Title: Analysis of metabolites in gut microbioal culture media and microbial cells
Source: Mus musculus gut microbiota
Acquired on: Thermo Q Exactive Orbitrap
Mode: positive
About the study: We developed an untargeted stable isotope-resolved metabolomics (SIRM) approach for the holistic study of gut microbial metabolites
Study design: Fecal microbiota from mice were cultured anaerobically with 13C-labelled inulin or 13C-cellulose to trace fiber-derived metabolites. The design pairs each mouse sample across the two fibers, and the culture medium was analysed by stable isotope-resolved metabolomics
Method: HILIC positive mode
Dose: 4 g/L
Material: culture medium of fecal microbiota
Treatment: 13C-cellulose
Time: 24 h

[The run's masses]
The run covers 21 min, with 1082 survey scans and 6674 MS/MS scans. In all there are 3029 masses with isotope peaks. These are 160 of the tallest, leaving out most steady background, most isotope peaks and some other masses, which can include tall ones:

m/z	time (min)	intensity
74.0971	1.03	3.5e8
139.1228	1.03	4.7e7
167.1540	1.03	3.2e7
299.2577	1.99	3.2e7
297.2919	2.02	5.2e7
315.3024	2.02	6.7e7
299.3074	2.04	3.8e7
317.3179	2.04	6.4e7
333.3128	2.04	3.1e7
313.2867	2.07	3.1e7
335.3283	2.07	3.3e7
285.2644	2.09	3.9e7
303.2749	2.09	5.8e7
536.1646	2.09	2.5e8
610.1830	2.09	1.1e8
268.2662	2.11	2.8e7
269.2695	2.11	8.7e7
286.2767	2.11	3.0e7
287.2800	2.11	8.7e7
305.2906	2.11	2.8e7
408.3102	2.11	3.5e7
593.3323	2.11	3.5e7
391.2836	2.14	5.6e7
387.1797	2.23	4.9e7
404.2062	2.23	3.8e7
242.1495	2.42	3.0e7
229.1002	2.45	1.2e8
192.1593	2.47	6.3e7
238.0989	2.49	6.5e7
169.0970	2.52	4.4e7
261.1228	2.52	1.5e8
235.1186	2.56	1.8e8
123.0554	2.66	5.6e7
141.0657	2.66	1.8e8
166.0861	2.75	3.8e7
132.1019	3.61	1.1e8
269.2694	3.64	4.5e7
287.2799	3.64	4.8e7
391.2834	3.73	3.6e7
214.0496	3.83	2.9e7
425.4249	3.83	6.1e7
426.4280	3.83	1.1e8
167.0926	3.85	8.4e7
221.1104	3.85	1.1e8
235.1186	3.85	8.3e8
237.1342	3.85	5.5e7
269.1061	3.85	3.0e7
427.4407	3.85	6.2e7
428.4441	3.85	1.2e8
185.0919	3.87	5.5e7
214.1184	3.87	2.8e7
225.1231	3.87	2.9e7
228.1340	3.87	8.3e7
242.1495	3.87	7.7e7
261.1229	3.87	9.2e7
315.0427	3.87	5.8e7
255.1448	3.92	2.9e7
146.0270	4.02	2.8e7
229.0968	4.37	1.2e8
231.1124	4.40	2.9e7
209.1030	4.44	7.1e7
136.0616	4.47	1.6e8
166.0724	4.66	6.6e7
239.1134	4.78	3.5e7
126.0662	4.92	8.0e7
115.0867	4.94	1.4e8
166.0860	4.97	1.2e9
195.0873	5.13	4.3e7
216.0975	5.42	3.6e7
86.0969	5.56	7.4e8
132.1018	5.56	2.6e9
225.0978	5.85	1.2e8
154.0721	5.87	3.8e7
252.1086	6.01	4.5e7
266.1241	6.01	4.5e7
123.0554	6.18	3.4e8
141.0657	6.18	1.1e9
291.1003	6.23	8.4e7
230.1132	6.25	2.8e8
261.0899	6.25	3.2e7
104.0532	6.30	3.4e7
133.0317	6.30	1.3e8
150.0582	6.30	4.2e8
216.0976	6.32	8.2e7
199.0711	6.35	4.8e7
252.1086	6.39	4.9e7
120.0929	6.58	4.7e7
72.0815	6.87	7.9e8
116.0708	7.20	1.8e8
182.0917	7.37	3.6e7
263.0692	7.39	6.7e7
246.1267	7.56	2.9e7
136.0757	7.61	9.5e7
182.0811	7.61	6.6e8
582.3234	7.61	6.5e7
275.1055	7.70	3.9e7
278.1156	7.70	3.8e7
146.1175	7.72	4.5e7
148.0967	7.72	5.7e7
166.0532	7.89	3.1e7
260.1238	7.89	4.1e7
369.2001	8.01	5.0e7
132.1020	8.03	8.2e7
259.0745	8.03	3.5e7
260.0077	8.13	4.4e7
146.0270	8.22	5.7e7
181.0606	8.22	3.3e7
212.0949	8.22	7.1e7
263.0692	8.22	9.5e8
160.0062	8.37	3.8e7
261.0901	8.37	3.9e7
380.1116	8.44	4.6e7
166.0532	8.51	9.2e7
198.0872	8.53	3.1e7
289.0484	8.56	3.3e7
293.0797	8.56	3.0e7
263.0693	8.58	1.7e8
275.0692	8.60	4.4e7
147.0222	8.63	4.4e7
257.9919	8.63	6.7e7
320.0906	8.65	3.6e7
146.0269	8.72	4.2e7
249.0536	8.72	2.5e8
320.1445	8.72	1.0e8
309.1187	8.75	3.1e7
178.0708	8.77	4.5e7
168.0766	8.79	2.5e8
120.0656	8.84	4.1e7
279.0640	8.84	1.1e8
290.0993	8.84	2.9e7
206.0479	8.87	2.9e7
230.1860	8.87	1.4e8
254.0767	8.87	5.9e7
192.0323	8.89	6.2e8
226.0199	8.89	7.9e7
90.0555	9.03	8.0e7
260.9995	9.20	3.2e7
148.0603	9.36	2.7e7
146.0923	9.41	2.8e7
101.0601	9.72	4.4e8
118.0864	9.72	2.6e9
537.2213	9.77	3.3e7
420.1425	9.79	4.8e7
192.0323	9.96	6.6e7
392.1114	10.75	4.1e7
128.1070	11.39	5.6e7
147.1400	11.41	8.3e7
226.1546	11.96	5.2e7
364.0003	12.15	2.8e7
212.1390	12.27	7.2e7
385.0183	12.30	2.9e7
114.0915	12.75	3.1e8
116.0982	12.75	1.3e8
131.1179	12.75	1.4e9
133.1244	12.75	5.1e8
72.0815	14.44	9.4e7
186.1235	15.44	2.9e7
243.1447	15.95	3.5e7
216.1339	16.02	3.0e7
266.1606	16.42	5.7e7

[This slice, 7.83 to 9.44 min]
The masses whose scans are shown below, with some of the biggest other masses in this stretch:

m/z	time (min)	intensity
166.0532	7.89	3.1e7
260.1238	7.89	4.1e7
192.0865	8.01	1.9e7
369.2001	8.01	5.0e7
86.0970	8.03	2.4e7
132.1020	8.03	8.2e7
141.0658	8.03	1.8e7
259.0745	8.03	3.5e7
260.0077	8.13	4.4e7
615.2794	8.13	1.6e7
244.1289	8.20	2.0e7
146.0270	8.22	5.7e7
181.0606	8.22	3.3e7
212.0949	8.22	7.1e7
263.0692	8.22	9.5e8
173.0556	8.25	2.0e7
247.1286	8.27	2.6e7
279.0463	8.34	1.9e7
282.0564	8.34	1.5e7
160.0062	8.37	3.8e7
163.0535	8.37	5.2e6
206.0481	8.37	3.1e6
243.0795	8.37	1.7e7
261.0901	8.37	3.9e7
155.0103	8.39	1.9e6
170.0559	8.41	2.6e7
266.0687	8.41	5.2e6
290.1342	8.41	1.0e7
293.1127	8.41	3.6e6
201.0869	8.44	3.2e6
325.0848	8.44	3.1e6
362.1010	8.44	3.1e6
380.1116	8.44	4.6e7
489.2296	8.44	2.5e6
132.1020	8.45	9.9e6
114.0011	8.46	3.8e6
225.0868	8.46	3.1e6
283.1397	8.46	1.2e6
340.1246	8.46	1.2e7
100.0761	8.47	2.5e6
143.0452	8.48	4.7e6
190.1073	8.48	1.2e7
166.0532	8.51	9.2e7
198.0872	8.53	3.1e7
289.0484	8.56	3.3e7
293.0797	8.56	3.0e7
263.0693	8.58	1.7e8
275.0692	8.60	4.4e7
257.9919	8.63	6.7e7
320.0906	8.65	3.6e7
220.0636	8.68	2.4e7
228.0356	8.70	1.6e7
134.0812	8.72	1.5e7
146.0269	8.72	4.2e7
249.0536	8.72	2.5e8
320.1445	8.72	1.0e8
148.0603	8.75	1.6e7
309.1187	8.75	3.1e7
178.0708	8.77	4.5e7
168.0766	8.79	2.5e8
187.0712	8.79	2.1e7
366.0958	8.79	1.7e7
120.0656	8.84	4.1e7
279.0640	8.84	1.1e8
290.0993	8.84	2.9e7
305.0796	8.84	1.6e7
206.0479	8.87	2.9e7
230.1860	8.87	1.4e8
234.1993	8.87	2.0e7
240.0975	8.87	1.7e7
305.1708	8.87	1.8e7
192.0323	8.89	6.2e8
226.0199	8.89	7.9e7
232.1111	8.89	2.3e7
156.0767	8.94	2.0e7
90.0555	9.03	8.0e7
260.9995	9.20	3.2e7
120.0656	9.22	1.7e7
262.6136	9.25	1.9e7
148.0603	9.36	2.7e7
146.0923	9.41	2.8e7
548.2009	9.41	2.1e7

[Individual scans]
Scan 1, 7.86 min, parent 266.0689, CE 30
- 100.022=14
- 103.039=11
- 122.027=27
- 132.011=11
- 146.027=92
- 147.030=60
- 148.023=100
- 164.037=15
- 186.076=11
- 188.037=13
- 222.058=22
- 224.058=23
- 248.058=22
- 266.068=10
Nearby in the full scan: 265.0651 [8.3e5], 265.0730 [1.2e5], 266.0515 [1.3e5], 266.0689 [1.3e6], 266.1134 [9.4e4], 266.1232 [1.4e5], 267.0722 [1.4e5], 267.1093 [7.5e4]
Mass differences fit H2O to 248.058, C2H2O to 224.058. Ion formula probably C9H16NO6S+. Estimated probability 0.60.

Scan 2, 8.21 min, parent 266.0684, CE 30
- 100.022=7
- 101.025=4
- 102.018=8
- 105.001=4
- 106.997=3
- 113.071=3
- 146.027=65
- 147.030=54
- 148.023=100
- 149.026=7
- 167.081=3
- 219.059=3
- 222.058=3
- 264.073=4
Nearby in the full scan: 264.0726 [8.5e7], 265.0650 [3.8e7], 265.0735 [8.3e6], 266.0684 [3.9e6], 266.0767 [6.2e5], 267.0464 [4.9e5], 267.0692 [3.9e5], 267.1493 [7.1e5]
Ion formula probably C9H16NO6S+. Estimated probability 0.60.

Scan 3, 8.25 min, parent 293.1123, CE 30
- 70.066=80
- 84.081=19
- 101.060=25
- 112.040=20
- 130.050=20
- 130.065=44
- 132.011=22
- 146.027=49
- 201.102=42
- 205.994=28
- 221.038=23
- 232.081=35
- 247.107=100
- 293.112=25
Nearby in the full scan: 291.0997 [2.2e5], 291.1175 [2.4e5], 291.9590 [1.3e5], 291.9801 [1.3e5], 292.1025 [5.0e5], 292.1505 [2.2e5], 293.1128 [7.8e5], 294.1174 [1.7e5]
Mass differences fit CH2O2 to 247.107. By mass alone: 130.065 C9H8N+, 130.050 C5H8NO3+, 112.040 C5H6NO2+, 101.060 C5H9O2+, 70.066 C4H8N+.

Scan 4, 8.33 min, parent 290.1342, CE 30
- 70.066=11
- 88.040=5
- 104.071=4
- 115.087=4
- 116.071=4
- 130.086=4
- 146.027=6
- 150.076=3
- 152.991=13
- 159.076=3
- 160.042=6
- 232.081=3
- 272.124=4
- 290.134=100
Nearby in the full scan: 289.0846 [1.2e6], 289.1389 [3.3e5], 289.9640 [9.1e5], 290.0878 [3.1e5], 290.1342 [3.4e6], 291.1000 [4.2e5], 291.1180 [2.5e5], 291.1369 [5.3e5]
Mass differences fit H2O to 272.124. Ion formula probably C11H20N3O6+. This spectrum alone may not be enough to confirm it. Estimated probability 0.82.
Ranked candidates for C11H19N3O6 [M+H]+:
- CC(=O)NC(C)C(=O)NC(CO)C(=O)NC(C)C(=O)O (in silico) 0.16
- other 0.84

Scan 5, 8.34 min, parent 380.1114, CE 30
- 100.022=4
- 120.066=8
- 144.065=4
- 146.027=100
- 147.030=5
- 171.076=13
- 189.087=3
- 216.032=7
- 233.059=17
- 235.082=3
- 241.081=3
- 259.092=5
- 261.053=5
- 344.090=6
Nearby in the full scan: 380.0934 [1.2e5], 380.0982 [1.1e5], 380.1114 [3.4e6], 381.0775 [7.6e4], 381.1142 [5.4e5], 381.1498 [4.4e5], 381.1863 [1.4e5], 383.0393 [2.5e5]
C13H22N3O8S+; most likely C13H21N3O8S as [M+H]+. No structure assigned. Estimated probability 0.85.

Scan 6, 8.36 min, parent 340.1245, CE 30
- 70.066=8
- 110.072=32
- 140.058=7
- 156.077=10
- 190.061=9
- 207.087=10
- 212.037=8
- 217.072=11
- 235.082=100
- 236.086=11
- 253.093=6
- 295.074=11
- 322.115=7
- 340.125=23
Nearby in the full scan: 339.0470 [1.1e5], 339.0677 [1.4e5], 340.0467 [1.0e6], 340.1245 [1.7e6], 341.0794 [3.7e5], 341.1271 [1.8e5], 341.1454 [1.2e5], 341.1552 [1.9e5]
By mass alone: 156.077 C6H10N3O2+, 70.066 C4H8N+. Tentative formulas, best first: C13H18N5O6+ 0.71. The first would be C13H17N5O6 as [M+H]+.

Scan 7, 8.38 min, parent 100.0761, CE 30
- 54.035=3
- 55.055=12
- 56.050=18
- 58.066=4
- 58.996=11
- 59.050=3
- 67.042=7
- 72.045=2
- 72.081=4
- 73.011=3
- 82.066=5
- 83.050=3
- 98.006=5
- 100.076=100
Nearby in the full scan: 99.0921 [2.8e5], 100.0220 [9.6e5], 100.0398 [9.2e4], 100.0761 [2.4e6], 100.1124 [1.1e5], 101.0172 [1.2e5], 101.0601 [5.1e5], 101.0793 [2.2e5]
Mass differences fit H2O to 82.066, CO to 72.081, C2H2O to 58.066, CH3NO to 55.055. C5H10NO+; most likely C5H9NO as [M+H]+. No structure assigned. Estimated probability 0.75.
Ranked candidates for C5H11NO2 [M+H-H2O]+:
- 5-aminopentanoate, NCCCCC(=O)O 0.11
- other 0.89

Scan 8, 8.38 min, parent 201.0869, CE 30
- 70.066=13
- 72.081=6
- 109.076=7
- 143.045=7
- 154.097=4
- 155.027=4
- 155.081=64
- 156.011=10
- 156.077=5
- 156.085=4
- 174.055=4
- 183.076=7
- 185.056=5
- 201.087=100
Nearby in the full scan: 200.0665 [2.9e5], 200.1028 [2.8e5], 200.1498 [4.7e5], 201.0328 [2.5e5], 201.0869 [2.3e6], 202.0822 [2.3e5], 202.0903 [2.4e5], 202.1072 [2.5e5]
The ion is C8H13N2O4+. Estimated probability 1.00. Likely class: Carboxylic acids and derivatives.

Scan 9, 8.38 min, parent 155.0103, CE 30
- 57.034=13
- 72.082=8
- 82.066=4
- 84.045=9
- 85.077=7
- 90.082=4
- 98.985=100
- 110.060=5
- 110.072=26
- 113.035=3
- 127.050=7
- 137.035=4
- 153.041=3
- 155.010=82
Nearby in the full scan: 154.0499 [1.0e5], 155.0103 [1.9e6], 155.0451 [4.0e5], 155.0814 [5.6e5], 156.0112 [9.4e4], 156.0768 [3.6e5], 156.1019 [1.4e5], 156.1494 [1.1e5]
The ion is C3H8O5P+. Estimated probability 0.98.

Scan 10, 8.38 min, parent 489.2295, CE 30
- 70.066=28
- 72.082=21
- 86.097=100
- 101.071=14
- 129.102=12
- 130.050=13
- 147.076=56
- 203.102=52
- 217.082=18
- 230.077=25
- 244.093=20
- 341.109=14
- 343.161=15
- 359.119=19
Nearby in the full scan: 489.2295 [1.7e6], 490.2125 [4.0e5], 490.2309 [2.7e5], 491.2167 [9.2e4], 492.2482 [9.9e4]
C19H33N6O9+; most likely C19H32N6O9 as [M+H]+. No structure assigned. Estimated probability 0.83. Likely class: Polypeptides.

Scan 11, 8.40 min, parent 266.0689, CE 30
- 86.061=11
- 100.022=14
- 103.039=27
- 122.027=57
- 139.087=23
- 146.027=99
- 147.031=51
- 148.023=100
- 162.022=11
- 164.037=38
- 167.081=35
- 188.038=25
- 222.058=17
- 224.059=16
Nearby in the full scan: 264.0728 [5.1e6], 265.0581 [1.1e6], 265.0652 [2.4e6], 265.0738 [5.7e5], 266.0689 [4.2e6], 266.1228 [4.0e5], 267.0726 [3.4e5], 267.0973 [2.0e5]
Mass differences fit C2H2O to 224.059. Ion formula probably C9H16NO6S+. Estimated probability 0.60.

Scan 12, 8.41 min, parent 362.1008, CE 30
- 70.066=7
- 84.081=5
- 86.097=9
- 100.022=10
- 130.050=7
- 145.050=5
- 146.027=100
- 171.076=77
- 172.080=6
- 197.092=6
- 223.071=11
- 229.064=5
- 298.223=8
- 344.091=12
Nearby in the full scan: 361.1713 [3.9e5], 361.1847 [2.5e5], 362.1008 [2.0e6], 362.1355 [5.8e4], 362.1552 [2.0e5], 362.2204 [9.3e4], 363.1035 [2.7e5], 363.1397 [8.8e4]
Mass differences fit H2O to 344.091. C13H20N3O7S+; most likely C13H19N3O7S as [M+H]+. No structure assigned. Estimated probability 0.79.

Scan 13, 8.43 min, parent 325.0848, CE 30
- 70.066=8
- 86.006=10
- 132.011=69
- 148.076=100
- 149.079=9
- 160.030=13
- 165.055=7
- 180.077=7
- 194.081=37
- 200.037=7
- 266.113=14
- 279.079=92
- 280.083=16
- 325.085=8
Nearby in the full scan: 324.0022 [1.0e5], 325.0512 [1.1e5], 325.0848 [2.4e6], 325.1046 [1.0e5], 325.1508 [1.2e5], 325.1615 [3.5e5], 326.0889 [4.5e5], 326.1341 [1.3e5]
Mass differences fit CH2O2 to 279.079. C14H17N2O5S+; most likely C14H16N2O5S as [M+H]+. No structure assigned. Estimated probability 0.71.
Ranked candidates for C14H16N2O5S [M+H]+:
- O=C(O)C1CSC(CNC(Cc2ccc(O)cc2)C(=O)O)=N1 (in silico) 0.15
- other 0.85

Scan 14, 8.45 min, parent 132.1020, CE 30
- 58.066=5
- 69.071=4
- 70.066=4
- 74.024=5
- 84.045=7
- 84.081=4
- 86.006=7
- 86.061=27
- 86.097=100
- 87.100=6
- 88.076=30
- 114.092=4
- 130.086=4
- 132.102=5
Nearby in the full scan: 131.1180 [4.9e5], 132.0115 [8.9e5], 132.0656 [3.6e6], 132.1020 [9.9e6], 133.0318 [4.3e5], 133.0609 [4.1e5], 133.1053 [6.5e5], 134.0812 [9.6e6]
C6H14NO2+; most likely C6H13NO2 as [M+H]+. No structure assigned. Estimated probability 1.00.
Ranked candidates for C6H13NO2 [M+H]+:
- Leucine, CC(C)CC(N)C(=O)O 0.16
- Isoleucine, CCC(C)C(N)C(=O)O 0.11
- other 0.73

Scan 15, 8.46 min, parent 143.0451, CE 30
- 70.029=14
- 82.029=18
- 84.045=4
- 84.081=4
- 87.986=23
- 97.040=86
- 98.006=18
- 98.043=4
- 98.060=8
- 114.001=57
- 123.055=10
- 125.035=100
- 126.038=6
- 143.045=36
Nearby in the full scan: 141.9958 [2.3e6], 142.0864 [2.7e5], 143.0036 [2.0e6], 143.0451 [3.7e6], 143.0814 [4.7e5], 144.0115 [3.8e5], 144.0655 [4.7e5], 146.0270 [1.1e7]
Comes out with scan 8, whose fragments include this mass, so it may be a piece formed before the scan. Without that clue: Mass differences fit H2O to 125.035, CH2O2 to 97.040. C5H7N2O3+; most likely C5H6N2O3 as [M+H]+. No structure assigned. Estimated probability 0.83.

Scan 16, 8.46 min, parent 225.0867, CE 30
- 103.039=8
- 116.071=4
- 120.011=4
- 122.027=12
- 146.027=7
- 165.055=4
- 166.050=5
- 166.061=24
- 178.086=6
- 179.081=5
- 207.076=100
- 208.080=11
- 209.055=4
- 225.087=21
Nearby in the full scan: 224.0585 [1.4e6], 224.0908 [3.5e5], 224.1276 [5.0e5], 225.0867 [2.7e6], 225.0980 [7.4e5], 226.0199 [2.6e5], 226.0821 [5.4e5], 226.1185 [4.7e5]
Ion formula probably C10H13N2O4+. Estimated probability 0.65.

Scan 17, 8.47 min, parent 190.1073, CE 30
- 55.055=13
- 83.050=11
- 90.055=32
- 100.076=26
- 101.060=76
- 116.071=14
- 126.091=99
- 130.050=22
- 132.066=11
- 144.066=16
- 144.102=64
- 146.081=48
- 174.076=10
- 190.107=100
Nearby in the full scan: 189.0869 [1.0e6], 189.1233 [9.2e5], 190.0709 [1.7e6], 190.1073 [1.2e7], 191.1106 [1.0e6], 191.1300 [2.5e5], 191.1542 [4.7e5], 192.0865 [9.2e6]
Mass differences fit CH2O2 to 144.102, C2H6O to 144.066, CH2O2 + H2O to 126.091. The ion is C8H16NO4+. Estimated probability 0.98. Likely class: Carboxylic acids and derivatives. A better scan would help confirm this.

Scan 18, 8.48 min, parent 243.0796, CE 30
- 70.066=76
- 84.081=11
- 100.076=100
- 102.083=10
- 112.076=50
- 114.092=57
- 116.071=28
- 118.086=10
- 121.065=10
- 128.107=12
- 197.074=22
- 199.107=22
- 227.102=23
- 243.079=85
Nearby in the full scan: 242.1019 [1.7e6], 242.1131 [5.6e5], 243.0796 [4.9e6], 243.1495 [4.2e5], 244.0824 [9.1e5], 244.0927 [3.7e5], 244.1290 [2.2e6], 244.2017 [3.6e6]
Ion formula probably C10H15N2O3S+. Estimated probability 0.84.

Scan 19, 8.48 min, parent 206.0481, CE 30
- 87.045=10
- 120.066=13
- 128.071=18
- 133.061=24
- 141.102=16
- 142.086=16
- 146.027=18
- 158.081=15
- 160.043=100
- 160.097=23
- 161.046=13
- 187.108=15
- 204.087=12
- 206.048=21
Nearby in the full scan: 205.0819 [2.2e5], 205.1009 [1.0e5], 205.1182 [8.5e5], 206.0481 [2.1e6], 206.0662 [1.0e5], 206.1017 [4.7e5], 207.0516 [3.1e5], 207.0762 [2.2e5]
Mass differences fit CH2O2 to 160.043, C2H4O2 to 146.027. C7H12NO4S+; most likely C7H11NO4S as [M+H]+. No structure assigned. Estimated probability 0.84. Likely class: Carboxylic acids and derivatives.

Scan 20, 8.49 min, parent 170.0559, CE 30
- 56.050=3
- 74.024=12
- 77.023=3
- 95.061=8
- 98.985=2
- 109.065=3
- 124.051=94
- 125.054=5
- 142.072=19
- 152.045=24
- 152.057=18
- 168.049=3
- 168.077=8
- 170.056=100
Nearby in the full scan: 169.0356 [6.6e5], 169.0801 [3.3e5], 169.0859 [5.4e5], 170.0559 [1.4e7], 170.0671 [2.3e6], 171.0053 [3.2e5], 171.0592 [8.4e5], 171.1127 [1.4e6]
C6H8N3O3+; most likely C6H7N3O3 as [M+H]+. No structure assigned. Estimated probability 0.93.

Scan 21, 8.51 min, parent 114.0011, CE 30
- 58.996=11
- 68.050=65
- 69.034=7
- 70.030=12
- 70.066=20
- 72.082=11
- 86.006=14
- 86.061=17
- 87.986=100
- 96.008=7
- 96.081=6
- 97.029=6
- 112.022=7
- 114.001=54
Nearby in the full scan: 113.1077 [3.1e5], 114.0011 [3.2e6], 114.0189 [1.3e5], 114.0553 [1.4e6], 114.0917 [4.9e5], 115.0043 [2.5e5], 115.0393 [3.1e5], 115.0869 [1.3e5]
Mass differences fit CO to 86.006.

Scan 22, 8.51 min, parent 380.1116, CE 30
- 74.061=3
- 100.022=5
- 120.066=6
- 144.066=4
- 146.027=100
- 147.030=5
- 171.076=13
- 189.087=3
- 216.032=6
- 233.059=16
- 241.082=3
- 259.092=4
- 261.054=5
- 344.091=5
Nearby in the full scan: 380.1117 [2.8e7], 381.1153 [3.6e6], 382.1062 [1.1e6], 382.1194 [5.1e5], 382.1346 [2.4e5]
C13H22N3O8S+; most likely C13H21N3O8S as [M+H]+. No structure assigned. Estimated probability 0.85.

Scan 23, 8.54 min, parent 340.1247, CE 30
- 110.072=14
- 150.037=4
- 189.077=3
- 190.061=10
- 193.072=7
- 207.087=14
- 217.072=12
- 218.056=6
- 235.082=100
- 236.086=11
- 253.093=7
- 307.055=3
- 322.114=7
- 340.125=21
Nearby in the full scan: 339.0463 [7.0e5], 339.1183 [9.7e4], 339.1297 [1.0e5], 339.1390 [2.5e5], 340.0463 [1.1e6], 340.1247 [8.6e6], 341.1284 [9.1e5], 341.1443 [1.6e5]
Unassigned.

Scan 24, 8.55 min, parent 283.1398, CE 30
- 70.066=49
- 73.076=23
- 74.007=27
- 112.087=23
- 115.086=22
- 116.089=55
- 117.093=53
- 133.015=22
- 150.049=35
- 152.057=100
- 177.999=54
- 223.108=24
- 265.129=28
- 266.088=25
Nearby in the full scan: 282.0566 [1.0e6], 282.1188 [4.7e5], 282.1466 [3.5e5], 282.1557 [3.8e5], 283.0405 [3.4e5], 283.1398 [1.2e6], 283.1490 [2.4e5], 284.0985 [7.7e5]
Ion formula probably C12H19N4O4+. This spectrum alone may not be enough to confirm it. The spectrum may be mixed.

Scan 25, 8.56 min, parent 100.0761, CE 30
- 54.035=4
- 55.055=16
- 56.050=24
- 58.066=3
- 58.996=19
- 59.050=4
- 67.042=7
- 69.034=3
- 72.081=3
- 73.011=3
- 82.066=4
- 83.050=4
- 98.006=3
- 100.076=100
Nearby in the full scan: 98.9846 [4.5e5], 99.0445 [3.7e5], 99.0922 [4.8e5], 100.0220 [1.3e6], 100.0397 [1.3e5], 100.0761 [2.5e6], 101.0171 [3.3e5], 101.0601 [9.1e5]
The ion is C5H10NO+. Possibly formed in the source. Estimated probability 0.90.

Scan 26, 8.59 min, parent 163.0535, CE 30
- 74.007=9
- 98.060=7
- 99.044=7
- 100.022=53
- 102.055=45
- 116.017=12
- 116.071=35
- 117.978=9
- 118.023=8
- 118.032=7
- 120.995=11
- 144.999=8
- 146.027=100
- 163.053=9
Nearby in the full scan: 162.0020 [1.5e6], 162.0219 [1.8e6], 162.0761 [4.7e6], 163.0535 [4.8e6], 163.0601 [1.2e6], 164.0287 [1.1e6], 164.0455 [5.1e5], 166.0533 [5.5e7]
The ion is C5H11N2O2S+. Estimated probability 0.99. Likely class: Carboxylic acids and derivatives.
Ranked candidates for C5H10N2O2S [M+H]+:
- 2-amino-3-(2-iminoethylsulfanyl)propanoic acid, N=CCSCC(N)C(=O)O 0.15
- NCC1NC(C(=O)O)CS1 (in silico) 0.05
- other 0.80

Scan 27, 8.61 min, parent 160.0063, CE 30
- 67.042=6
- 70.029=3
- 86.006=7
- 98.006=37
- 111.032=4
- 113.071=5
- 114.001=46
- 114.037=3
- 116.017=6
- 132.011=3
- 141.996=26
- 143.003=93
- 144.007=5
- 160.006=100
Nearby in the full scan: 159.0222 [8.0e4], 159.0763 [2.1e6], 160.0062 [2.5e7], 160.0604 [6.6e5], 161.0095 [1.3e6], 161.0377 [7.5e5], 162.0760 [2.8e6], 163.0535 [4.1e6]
C5H6NO3S+; most likely C5H5NO3S as [M+H]+. No structure assigned. Estimated probability 0.82.
Ranked candidates for C5H5NO3S [M+H]+:
- O=C(O)C1=NC=CS(O)=C1 (in silico) 0.18
- other 0.82

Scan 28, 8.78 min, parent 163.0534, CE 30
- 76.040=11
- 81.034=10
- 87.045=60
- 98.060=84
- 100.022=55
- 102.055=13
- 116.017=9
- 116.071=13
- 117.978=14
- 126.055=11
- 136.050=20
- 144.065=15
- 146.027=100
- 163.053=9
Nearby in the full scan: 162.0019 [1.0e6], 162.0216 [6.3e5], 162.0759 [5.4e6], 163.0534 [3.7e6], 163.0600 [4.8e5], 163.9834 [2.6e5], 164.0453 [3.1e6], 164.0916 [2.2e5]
The ion is C5H11N2O2S+. Estimated probability 0.99.
Ranked candidates for C5H10N2O2S [M+H]+:
- 2-amino-3-(2-iminoethylsulfanyl)propanoic acid, N=CCSCC(N)C(=O)O 0.10
- other 0.90

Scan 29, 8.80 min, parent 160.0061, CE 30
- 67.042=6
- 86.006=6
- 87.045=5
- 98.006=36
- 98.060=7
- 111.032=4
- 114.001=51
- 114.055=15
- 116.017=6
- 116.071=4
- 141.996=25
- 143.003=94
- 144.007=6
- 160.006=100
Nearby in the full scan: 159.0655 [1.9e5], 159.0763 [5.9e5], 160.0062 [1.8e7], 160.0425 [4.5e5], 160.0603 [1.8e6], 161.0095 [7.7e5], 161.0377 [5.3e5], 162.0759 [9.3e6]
The ion is C5H6NO3S+. Estimated probability 0.99.

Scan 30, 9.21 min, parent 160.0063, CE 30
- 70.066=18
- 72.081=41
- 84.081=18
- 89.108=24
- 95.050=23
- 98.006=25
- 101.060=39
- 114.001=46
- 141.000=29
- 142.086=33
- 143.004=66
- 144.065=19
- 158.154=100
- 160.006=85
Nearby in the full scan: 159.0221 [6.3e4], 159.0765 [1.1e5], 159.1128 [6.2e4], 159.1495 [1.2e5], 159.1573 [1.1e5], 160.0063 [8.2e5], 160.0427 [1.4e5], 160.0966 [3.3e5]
Mass differences fit CH2O2 to 114.001. Ion formula probably C5H6NO3S+. Some main peaks are unassigned, so the spectrum may be mixed.

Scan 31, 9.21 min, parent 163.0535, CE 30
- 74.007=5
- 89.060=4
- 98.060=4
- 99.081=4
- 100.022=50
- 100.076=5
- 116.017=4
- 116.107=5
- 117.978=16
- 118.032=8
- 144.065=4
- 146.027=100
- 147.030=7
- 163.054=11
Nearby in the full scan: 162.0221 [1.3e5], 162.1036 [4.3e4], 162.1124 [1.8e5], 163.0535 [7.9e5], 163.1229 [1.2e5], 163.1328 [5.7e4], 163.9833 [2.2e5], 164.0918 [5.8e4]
The ion is C5H11N2O2S+. Estimated probability 1.00. Likely class: Carboxylic acids and derivatives.
Ranked candidates for C5H10N2O2S [M+H]+:
- 2-amino-3-(2-iminoethylsulfanyl)propanoic acid, N=CCSCC(N)C(=O)O 0.18
- NCC1NC(C(=O)O)CS1 (in silico) 0.12
- other 0.70

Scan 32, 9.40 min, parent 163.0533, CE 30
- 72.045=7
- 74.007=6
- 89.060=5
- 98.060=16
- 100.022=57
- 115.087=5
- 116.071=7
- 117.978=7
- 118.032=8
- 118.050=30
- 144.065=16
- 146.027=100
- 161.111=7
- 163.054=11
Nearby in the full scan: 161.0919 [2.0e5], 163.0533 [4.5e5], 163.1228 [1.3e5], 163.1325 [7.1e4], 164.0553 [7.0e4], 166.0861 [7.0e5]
The ion is C5H11N2O2S+. Estimated probability 1.00.
Ranked candidates for C5H10N2O2S [M+H]+:
- 2-amino-3-(2-iminoethylsulfanyl)propanoic acid, N=CCSCC(N)C(=O)O 0.18
- NCC1NC(C(=O)O)CS1 (in silico) 0.12
- other 0.70

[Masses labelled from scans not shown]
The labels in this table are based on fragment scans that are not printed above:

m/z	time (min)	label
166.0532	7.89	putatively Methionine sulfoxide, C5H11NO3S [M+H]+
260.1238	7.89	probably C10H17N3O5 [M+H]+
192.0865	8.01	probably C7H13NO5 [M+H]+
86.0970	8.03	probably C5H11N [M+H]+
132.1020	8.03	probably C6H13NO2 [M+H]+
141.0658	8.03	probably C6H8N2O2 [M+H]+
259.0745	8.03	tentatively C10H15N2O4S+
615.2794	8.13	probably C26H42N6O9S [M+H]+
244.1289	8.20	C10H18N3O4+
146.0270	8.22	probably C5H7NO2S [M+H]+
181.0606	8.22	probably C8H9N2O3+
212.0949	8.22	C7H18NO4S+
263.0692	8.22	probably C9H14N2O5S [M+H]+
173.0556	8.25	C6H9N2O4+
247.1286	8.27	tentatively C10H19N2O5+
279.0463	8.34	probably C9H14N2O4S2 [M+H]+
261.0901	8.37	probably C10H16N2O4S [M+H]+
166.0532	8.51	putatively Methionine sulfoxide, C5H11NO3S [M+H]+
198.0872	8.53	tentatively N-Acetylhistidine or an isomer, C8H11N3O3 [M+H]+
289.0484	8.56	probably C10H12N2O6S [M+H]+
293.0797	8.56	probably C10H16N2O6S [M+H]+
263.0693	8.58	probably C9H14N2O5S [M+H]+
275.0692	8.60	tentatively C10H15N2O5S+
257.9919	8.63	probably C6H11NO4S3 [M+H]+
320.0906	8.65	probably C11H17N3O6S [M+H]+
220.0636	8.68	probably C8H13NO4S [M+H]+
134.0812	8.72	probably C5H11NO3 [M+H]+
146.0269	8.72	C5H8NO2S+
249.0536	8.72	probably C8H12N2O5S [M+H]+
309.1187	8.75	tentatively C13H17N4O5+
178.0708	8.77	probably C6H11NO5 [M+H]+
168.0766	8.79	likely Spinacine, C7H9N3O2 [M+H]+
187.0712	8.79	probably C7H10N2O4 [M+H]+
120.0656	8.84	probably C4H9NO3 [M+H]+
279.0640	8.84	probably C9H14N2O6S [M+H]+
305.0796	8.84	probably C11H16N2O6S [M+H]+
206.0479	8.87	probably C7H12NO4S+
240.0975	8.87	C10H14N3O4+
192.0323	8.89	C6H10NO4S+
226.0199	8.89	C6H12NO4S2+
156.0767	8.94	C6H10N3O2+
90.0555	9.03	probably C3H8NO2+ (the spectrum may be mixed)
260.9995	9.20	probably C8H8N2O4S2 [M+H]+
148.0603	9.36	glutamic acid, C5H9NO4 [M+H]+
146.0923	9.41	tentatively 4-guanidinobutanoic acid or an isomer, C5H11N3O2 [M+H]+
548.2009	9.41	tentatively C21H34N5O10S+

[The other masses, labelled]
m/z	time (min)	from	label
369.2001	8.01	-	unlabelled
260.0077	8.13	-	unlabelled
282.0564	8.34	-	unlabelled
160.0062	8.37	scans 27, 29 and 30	probably C5H5NO3S [M+H]+
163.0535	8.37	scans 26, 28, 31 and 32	C5H11N2O2S+
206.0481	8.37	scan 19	probably C7H11NO4S [M+H]+
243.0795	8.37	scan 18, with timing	probably [M+H-H2O]+ of the molecule that gives 261.0901 (C10H16N2O4S)
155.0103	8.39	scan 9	C3H8O5P+
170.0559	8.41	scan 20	probably C6H7N3O3 [M+H]+
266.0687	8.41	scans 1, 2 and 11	tentatively C9H16NO6S+
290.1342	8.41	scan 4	tentatively C11H20N3O6+
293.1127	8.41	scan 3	unlabelled
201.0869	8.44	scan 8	C8H13N2O4+
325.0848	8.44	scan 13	probably C14H16N2O5S [M+H]+
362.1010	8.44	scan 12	probably C13H19N3O7S [M+H]+
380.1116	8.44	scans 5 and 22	probably C13H21N3O8S [M+H]+
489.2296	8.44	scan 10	probably C19H32N6O9 [M+H]+
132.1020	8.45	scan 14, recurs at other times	probably C6H13NO2 [M+H]+ (perhaps background, or a peak's tail)
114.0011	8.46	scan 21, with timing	probably an in-source fragment of the molecule that gives 160.0062 (C5H5NO3S)
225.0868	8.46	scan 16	tentatively C10H13N2O4+
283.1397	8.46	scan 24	tentatively C12H19N4O4+ (the spectrum may be mixed)
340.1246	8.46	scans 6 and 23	unlabelled
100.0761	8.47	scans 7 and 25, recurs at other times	probably C5H9NO [M+H]+ (perhaps background, or a peak's tail)
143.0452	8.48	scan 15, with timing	C5H7N2O3+, probably an in-source fragment of the molecule that gives 201.0869 (C8H13N2O4+)
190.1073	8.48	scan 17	probably C8H16NO4+
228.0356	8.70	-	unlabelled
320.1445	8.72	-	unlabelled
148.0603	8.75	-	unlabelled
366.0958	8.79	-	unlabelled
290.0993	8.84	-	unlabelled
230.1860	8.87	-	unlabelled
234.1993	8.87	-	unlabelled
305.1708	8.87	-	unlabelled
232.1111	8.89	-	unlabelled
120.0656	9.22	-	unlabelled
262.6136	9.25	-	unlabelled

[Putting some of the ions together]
- At 8.37 min, 2 masses probably come from one molecule, C5H5NO3S: 160.0062 [M+H]+ and 114.0011 fragment.
- At 8.37 min, 2 masses probably come from one molecule, C10H16N2O4S: 261.0901 [M+H]+ and 243.0795 [M+H-H2O]+.